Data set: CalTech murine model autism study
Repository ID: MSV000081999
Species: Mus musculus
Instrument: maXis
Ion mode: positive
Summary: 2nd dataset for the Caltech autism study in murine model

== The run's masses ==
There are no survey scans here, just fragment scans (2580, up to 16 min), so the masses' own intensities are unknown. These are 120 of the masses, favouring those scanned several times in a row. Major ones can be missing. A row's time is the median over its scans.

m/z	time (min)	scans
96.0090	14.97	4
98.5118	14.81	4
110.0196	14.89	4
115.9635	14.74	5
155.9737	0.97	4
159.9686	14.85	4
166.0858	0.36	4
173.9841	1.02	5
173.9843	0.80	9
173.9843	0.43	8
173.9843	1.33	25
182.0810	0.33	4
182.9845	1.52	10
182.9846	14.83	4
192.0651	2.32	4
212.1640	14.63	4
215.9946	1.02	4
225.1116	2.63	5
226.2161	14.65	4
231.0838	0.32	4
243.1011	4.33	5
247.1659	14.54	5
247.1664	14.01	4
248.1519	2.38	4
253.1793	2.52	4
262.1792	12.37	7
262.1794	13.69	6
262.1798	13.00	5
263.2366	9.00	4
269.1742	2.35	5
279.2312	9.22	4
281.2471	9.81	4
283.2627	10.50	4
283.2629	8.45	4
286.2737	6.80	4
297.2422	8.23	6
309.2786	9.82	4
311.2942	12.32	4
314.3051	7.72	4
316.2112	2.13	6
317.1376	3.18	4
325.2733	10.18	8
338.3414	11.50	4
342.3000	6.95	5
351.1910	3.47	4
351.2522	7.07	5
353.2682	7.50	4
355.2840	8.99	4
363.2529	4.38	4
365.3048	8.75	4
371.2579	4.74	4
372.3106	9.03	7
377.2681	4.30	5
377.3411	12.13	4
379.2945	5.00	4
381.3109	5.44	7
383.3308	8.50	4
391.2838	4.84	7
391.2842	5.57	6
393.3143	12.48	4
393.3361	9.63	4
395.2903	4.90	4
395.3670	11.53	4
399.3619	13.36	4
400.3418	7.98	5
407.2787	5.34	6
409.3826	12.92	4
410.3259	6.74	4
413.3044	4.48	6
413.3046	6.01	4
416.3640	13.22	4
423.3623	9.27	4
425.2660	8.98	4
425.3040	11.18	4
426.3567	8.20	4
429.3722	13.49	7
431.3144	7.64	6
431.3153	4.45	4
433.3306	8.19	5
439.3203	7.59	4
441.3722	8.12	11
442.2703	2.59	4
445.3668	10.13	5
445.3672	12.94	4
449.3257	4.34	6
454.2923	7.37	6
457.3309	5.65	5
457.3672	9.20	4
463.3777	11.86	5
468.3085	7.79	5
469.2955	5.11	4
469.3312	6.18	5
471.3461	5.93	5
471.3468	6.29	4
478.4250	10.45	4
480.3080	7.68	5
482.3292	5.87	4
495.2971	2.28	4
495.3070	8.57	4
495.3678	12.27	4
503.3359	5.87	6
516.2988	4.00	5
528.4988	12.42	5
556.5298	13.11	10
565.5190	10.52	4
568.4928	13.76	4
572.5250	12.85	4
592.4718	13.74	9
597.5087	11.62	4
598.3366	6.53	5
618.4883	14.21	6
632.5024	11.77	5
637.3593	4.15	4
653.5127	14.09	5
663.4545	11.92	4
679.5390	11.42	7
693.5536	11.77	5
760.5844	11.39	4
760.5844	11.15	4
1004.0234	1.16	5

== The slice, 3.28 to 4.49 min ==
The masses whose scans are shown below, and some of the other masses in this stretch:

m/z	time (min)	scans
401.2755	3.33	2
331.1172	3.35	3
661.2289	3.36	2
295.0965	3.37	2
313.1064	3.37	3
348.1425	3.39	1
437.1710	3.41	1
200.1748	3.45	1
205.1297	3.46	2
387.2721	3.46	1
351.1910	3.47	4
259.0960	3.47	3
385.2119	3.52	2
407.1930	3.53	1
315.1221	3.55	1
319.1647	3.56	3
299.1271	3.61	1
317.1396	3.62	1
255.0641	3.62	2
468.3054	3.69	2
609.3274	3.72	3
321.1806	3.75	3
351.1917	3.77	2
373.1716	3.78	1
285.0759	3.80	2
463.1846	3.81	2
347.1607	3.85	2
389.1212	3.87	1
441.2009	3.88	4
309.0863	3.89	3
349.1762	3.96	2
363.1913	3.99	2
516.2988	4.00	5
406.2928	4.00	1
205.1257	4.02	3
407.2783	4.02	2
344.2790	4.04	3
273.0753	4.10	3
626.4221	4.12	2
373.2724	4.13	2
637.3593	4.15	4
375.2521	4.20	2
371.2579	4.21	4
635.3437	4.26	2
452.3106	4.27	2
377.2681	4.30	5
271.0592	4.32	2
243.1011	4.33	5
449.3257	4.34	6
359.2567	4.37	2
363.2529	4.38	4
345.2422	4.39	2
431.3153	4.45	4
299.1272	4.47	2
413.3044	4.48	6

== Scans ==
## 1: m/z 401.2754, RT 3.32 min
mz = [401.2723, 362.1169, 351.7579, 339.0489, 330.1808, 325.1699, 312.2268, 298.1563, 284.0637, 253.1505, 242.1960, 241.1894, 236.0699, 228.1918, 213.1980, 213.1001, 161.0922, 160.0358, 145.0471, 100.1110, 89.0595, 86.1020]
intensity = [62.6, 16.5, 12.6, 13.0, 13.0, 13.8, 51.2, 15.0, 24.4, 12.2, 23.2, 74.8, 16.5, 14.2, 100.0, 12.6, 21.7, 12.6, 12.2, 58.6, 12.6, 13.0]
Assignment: Low-mass fragments fit 161.0922 C6H13N2O3+, 89.0595 C4H9O2+.

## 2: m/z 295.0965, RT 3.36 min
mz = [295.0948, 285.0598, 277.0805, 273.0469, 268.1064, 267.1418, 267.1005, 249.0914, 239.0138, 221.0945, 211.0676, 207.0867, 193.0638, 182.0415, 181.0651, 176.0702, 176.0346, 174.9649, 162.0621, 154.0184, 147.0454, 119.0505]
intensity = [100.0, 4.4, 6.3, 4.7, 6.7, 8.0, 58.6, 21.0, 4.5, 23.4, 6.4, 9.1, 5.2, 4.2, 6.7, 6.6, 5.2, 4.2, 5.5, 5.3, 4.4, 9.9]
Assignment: Ion formula C18H15O4+; adduct and structure open. Confidence 0.96.
Peaks: 295.0948: C18H15O4+ (precursor); 267.1005: C17H15O3+ (loss of CO); 221.0945: C16H13O+ (loss of C2H2O3); 193.0638: C14H9O+; 181.0651: C13H9O+

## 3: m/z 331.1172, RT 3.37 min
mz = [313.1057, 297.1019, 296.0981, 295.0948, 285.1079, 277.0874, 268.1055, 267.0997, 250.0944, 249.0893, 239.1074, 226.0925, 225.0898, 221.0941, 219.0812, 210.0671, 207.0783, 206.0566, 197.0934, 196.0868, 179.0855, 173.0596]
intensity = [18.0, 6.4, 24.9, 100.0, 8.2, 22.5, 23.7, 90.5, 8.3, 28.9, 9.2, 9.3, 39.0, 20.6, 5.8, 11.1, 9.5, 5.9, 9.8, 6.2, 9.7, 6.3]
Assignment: C18H19O6+; most likely C18H18O6 as [M+H]+. No structure assigned. Confidence 0.96.
Peaks: 313.1057: C18H17O5+ (loss of H2O); 295.0948: C18H15O4+ (loss of 2 H2O); 249.0893: C17H13O2+; 225.0898: C15H13O2+; 210.0671: C14H10O2+•; 179.0855: C14H11+; 173.0596: C11H9O2+

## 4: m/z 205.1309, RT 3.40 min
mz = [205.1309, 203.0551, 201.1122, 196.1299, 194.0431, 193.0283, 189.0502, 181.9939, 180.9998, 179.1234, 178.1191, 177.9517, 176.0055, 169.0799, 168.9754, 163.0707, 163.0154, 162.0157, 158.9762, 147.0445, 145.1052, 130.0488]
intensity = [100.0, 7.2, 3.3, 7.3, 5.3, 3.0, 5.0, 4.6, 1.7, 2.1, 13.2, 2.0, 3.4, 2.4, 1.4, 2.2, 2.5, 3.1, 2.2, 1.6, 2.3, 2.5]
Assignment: Ion formula C10H18N2NaO+; adduct and structure open. This ion alone may not settle the call.

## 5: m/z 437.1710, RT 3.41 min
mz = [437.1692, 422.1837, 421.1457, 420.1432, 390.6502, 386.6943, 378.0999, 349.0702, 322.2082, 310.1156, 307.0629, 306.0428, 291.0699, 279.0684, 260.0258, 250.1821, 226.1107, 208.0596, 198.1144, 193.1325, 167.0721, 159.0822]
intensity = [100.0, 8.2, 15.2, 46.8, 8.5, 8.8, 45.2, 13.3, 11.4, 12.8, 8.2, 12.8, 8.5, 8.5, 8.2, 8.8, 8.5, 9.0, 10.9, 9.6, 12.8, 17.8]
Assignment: Neutral losses: NH3 to 420.1432.

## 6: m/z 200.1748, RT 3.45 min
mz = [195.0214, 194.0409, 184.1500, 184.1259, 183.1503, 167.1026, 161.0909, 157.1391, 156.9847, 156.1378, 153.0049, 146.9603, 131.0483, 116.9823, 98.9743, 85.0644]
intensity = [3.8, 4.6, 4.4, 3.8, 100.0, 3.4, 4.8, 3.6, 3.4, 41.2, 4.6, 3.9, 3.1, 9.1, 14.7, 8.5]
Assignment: Best ion formula, uncertain: C10H22N3O+. This spectrum alone may not be enough to confirm it.

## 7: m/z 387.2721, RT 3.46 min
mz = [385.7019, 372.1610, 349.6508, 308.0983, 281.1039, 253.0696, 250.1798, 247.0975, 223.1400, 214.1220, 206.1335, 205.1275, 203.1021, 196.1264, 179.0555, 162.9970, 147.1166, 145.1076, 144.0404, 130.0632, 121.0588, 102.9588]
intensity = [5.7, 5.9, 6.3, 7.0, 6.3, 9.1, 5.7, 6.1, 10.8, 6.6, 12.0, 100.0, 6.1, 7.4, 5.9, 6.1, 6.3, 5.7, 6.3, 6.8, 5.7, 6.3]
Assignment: Low-mass fragments fit 147.1166 C11H15+, 145.1076 C5H13N4O+.

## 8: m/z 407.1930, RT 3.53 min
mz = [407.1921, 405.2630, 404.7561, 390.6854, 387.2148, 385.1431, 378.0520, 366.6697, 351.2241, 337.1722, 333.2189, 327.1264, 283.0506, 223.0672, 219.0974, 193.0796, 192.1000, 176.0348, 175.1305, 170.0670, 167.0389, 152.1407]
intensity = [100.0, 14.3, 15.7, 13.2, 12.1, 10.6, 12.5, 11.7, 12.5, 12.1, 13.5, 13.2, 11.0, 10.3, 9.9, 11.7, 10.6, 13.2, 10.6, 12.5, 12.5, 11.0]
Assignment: Ion formula C22H28N2NaO4+; adduct and structure open. This ion alone may not settle the call. Much of the strong signal is not assigned to this ion.

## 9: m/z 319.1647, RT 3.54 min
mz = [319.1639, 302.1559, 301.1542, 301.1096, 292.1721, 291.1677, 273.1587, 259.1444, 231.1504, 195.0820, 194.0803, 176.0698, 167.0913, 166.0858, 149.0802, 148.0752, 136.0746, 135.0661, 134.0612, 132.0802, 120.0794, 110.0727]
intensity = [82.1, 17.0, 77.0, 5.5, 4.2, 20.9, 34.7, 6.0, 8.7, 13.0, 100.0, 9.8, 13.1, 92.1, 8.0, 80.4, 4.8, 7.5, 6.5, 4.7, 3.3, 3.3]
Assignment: C17H23N2O4+; most likely C17H22N2O4 as [M+H]+. No structure assigned. Confidence 0.95.
Peaks: 319.1639: C17H23N2O4+ (precursor); 301.1542: C17H21N2O3+ (loss of H2O); 273.1587: C16H21N2O2+ (loss of CH2O2); 194.0803: C10H12NO3+; 176.0698: C10H10NO2+; 166.0858: C9H12NO2+; 148.0752: C9H10NO+; 136.0746: C8H10NO+; 132.0802: C9H10N+

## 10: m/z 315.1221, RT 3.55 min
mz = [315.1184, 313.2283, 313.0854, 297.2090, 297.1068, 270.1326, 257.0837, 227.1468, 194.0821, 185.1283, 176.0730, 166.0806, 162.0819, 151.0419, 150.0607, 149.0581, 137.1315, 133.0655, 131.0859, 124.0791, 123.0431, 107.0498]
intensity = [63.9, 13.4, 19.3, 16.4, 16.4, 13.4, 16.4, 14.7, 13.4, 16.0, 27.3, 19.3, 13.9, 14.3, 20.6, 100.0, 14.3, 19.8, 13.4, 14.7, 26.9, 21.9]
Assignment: No confident match or formula.

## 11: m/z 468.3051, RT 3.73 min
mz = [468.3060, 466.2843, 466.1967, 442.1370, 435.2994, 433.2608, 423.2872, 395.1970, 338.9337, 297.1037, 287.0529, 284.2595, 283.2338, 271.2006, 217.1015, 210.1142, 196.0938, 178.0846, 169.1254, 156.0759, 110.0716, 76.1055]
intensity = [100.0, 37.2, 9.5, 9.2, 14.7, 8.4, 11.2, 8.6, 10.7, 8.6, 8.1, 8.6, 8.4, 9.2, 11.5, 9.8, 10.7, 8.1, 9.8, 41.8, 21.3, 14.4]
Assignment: Low-mass fragments fit 156.0759 C6H10N3O2+.

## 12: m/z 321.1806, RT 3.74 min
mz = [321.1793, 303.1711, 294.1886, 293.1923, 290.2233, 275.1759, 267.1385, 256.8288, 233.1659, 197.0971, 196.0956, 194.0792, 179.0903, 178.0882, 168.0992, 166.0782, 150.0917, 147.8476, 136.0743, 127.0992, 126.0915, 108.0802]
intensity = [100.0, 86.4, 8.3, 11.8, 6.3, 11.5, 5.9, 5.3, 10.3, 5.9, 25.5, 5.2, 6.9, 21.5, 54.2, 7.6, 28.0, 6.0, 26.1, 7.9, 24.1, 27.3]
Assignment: Ion formula C17H25N2O4+; adduct and structure open. A better scan would help confirm this.

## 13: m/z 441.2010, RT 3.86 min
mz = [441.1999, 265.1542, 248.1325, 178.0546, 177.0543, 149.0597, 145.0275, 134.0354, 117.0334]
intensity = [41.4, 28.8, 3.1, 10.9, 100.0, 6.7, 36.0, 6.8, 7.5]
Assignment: Level 3: C24H28N2O6 | [M+H]+ | Diferuloyl putrescine or isomer | COc1cc(C=CC(=O)NCCCCNC(=O)C=Cc2ccc(O)c(OC)c2)ccc1O.
Peaks: 441.1999: C24H29N2O6+ (precursor); 265.1542: C14H21N2O3+; 177.0543: C10H9O3+; 149.0597: C9H9O2+; 145.0275: C9H5O2+; 117.0334: C8H5O+

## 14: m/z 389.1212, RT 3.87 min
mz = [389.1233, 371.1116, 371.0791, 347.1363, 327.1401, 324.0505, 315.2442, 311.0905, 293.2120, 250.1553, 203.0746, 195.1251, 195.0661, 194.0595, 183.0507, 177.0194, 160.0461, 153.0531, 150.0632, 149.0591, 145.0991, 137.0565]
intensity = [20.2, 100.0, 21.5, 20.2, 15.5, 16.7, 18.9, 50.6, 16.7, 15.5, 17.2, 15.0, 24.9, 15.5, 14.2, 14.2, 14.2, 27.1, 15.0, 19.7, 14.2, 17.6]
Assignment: Best ion formula, uncertain: C20H21O8+. A better scan would help confirm this. Much of the strong signal is not assigned to this ion.

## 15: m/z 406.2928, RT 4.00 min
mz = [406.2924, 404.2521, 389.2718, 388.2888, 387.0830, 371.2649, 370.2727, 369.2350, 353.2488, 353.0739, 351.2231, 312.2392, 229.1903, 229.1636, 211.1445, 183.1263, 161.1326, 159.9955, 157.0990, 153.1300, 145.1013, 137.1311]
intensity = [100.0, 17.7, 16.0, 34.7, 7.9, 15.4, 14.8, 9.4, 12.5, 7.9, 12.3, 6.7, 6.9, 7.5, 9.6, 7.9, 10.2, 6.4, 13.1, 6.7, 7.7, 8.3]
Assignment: Low-mass fragments fit 161.1326 C12H17+, 145.1013 C11H13+.

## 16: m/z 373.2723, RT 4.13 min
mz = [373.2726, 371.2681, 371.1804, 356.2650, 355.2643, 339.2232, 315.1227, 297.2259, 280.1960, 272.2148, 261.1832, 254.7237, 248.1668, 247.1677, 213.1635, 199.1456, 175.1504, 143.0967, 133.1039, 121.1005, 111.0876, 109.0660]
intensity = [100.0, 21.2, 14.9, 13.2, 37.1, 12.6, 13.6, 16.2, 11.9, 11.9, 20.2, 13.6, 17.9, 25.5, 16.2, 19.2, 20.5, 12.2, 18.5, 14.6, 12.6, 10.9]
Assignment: Best ion formula, uncertain: C24H37O3+. A better scan would help confirm this.

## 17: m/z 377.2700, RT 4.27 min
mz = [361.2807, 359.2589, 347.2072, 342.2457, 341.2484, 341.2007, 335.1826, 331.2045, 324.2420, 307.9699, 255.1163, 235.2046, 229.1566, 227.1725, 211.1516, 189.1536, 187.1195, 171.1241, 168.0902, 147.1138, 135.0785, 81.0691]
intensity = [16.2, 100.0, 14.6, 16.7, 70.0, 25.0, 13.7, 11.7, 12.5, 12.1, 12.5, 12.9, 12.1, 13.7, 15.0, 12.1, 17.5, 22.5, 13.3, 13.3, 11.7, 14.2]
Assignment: Neutral losses: H2O to 359.2589, 2 H2O to 341.2484. Low-mass fragments fit 81.0691 C6H9+.

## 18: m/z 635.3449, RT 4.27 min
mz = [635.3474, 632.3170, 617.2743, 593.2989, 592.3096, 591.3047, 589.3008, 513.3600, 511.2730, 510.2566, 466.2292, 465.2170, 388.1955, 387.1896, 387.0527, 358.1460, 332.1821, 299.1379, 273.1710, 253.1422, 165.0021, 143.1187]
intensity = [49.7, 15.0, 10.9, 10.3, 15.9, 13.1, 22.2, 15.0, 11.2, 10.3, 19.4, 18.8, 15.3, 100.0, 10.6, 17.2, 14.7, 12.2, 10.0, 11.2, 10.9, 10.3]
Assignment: Neutral losses: C3H6 to 593.2989, C2H6O to 589.3008.

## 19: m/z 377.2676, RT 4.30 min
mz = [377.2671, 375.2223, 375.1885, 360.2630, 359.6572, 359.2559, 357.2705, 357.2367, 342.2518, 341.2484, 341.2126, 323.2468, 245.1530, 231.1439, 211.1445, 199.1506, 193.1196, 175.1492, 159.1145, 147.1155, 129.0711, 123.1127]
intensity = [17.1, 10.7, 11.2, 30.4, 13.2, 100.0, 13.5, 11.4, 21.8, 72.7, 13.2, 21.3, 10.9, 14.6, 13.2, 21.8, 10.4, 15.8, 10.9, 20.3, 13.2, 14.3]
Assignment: Best ion formula, uncertain: C23H37O4+.

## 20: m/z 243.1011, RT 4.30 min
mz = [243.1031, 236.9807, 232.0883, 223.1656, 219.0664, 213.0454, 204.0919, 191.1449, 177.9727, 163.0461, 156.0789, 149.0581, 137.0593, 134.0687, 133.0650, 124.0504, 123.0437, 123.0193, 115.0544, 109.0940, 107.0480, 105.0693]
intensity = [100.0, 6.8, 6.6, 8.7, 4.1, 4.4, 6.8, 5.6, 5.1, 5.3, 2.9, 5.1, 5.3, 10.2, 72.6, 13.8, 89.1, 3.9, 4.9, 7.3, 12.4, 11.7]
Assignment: Candidate ion formulas, none certain: C15H15O3+, score 0.82. Assuming C15H15O3+: assigned ions: 137.0593 C8H9O2+, 133.0650 C9H9O+, 123.0437 C7H7O2+, 115.0544 C9H7+, 107.0480 C7H7O+, 105.0693 C8H9+. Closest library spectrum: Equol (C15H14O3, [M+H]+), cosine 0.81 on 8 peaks; too weak to name it.

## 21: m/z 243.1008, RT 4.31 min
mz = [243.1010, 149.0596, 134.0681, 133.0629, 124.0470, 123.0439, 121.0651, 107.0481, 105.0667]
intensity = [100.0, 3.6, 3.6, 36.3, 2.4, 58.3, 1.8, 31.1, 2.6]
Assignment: C15H15O3+; most likely C15H14O3 as [M+H]+. No structure assigned. A better scan would help confirm this. Confidence 0.82.
Ranked candidates for C15H14O3 [M+H]+: Equol, Oc1ccc(C2COc3cc(O)ccc3C2)cc1: 23%; 3-(3-hydroxyphenyl)-3,4-dihydro-2H-1-benzopyran-7-ol, Oc1cccc(C2COc3cc(O)ccc3C2)c1: 13%; 7,4'-Dihydroxyflavan, Oc1ccc(C2CCc3ccc(O)cc3O2)cc1: 3%; something else: 61%
Peaks: 243.1010: C15H15O3+ (precursor); 149.0596: C9H9O2+ (loss of C6H6O); 123.0439: C7H7O2+; 107.0481: C7H7O+

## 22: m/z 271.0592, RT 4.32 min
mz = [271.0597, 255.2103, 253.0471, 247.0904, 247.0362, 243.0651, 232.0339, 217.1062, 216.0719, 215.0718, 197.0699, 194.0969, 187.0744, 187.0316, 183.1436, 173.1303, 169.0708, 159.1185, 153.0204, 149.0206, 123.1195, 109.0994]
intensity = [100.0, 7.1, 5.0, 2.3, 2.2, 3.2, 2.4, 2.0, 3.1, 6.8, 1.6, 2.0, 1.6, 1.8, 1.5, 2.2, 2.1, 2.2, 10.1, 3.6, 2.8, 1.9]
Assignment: Ion formula C15H11O5+; adduct and structure open.

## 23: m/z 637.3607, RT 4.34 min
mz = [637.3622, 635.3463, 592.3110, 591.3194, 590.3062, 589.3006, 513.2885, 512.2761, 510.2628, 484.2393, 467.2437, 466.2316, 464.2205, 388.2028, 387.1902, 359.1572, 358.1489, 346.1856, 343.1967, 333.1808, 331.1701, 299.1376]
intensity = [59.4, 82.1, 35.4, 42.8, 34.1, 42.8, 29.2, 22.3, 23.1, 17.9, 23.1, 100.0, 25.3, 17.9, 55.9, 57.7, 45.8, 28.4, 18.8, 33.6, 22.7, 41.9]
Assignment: Neutral losses: C2H6O to 591.3194.

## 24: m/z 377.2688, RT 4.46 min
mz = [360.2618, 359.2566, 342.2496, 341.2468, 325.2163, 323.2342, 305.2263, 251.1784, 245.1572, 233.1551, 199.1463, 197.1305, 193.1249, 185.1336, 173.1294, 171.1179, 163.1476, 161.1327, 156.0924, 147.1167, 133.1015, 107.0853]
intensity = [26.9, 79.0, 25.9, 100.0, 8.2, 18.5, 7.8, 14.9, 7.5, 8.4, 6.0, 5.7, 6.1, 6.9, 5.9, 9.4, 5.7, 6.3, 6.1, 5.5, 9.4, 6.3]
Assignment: C23H37O4+; most likely C23H36O4 as [M+H]+. No structure assigned. Confidence 0.77. Class: Steroids and steroid derivatives.
Peaks: 359.2566: C23H35O3+ (loss of H2O); 341.2468: C23H33O2+ (loss of 2 H2O); 325.2163: C22H29O2+; 305.2263: C23H29+; 163.1476: C12H19+; 161.1327: C12H17+; 147.1167: C11H15+; 133.1015: C10H13+; 107.0853: C8H11+

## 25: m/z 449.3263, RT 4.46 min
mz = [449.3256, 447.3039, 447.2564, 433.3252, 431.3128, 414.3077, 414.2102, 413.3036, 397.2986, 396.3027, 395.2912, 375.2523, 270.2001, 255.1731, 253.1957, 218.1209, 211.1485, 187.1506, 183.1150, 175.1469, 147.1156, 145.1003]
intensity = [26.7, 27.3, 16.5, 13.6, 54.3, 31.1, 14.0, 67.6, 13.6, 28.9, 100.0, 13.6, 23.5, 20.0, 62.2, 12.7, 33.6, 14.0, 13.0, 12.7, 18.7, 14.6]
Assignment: Best ion formula, uncertain: C27H45O5+.

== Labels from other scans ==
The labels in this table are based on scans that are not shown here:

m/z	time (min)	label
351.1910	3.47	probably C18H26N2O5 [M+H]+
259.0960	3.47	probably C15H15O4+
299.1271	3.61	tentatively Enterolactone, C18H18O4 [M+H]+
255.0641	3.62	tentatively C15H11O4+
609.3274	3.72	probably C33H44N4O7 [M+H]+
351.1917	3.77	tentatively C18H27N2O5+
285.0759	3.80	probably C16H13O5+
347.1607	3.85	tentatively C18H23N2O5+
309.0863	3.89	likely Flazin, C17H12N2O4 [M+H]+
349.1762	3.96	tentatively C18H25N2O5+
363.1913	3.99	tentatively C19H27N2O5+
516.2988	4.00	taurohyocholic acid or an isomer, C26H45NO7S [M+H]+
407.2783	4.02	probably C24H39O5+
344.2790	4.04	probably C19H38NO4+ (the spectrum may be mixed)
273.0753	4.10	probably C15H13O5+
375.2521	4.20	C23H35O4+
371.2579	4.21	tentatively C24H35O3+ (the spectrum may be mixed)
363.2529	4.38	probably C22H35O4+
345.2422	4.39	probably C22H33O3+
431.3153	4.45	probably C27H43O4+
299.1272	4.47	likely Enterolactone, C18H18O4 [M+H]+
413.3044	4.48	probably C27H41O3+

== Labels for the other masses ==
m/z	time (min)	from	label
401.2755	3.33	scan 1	no label
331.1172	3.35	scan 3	probably C18H18O6 [M+H]+
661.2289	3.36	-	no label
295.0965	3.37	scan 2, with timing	probably [M+H-2H2O]+ of the molecule that gives 331.1172 (C18H18O6)
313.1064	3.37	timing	probably [M+H-H2O]+ of the molecule that gives 331.1172 (C18H18O6)
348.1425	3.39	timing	probably [M+NH4]+ of the molecule that gives 331.1172 (C18H18O6)
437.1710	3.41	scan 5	no label
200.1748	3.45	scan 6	tentatively C10H22N3O+
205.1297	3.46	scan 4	probably C10H18N2NaO+
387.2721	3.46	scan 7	no label
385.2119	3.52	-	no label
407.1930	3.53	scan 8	probably C22H28N2NaO4+ (the spectrum may be mixed)
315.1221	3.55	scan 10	no label
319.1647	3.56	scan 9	probably C17H22N2O4 [M+H]+
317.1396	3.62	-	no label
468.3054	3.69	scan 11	no label
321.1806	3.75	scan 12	probably C17H25N2O4+
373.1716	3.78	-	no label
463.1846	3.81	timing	probably [M+Na]+ of the molecule that gives 441.2009 (tentatively Diferuloyl putrescine or an isomer)
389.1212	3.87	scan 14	tentatively C20H21O8+ (the spectrum may be mixed)
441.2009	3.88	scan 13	tentatively Diferuloyl putrescine or an isomer, C24H28N2O6 [M+H]+
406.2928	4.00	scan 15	no label
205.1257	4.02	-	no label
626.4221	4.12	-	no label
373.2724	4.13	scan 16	tentatively C24H37O3+
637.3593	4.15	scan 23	no label
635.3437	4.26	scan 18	no label
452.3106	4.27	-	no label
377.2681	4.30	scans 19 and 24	probably C23H36O4 [M+H]+
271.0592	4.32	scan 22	probably C15H11O5+
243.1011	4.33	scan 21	probably C15H14O3 [M+H]+
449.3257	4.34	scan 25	tentatively C27H45O5+
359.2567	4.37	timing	probably [M+H-H2O]+ of the molecule that gives 377.2681 (C23H36O4)

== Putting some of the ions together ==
- At 3.35 min, 4 masses probably come from one molecule, C18H18O6: 331.1172 [M+H]+, 348.1425 [M+NH4]+, 313.1064 [M+H-H2O]+ and 295.0965 [M+H-2H2O]+.
- At 3.88 min, 2 masses probably come from one molecule, tentatively Diferuloyl putrescine or an isomer (C24H28N2O6): 441.2009 [M+H]+ and 463.1846 [M+Na]+.
- At 4.30 min, 2 masses probably come from one molecule, C23H36O4: 377.2681 [M+H]+ and 359.2567 [M+H-H2O]+.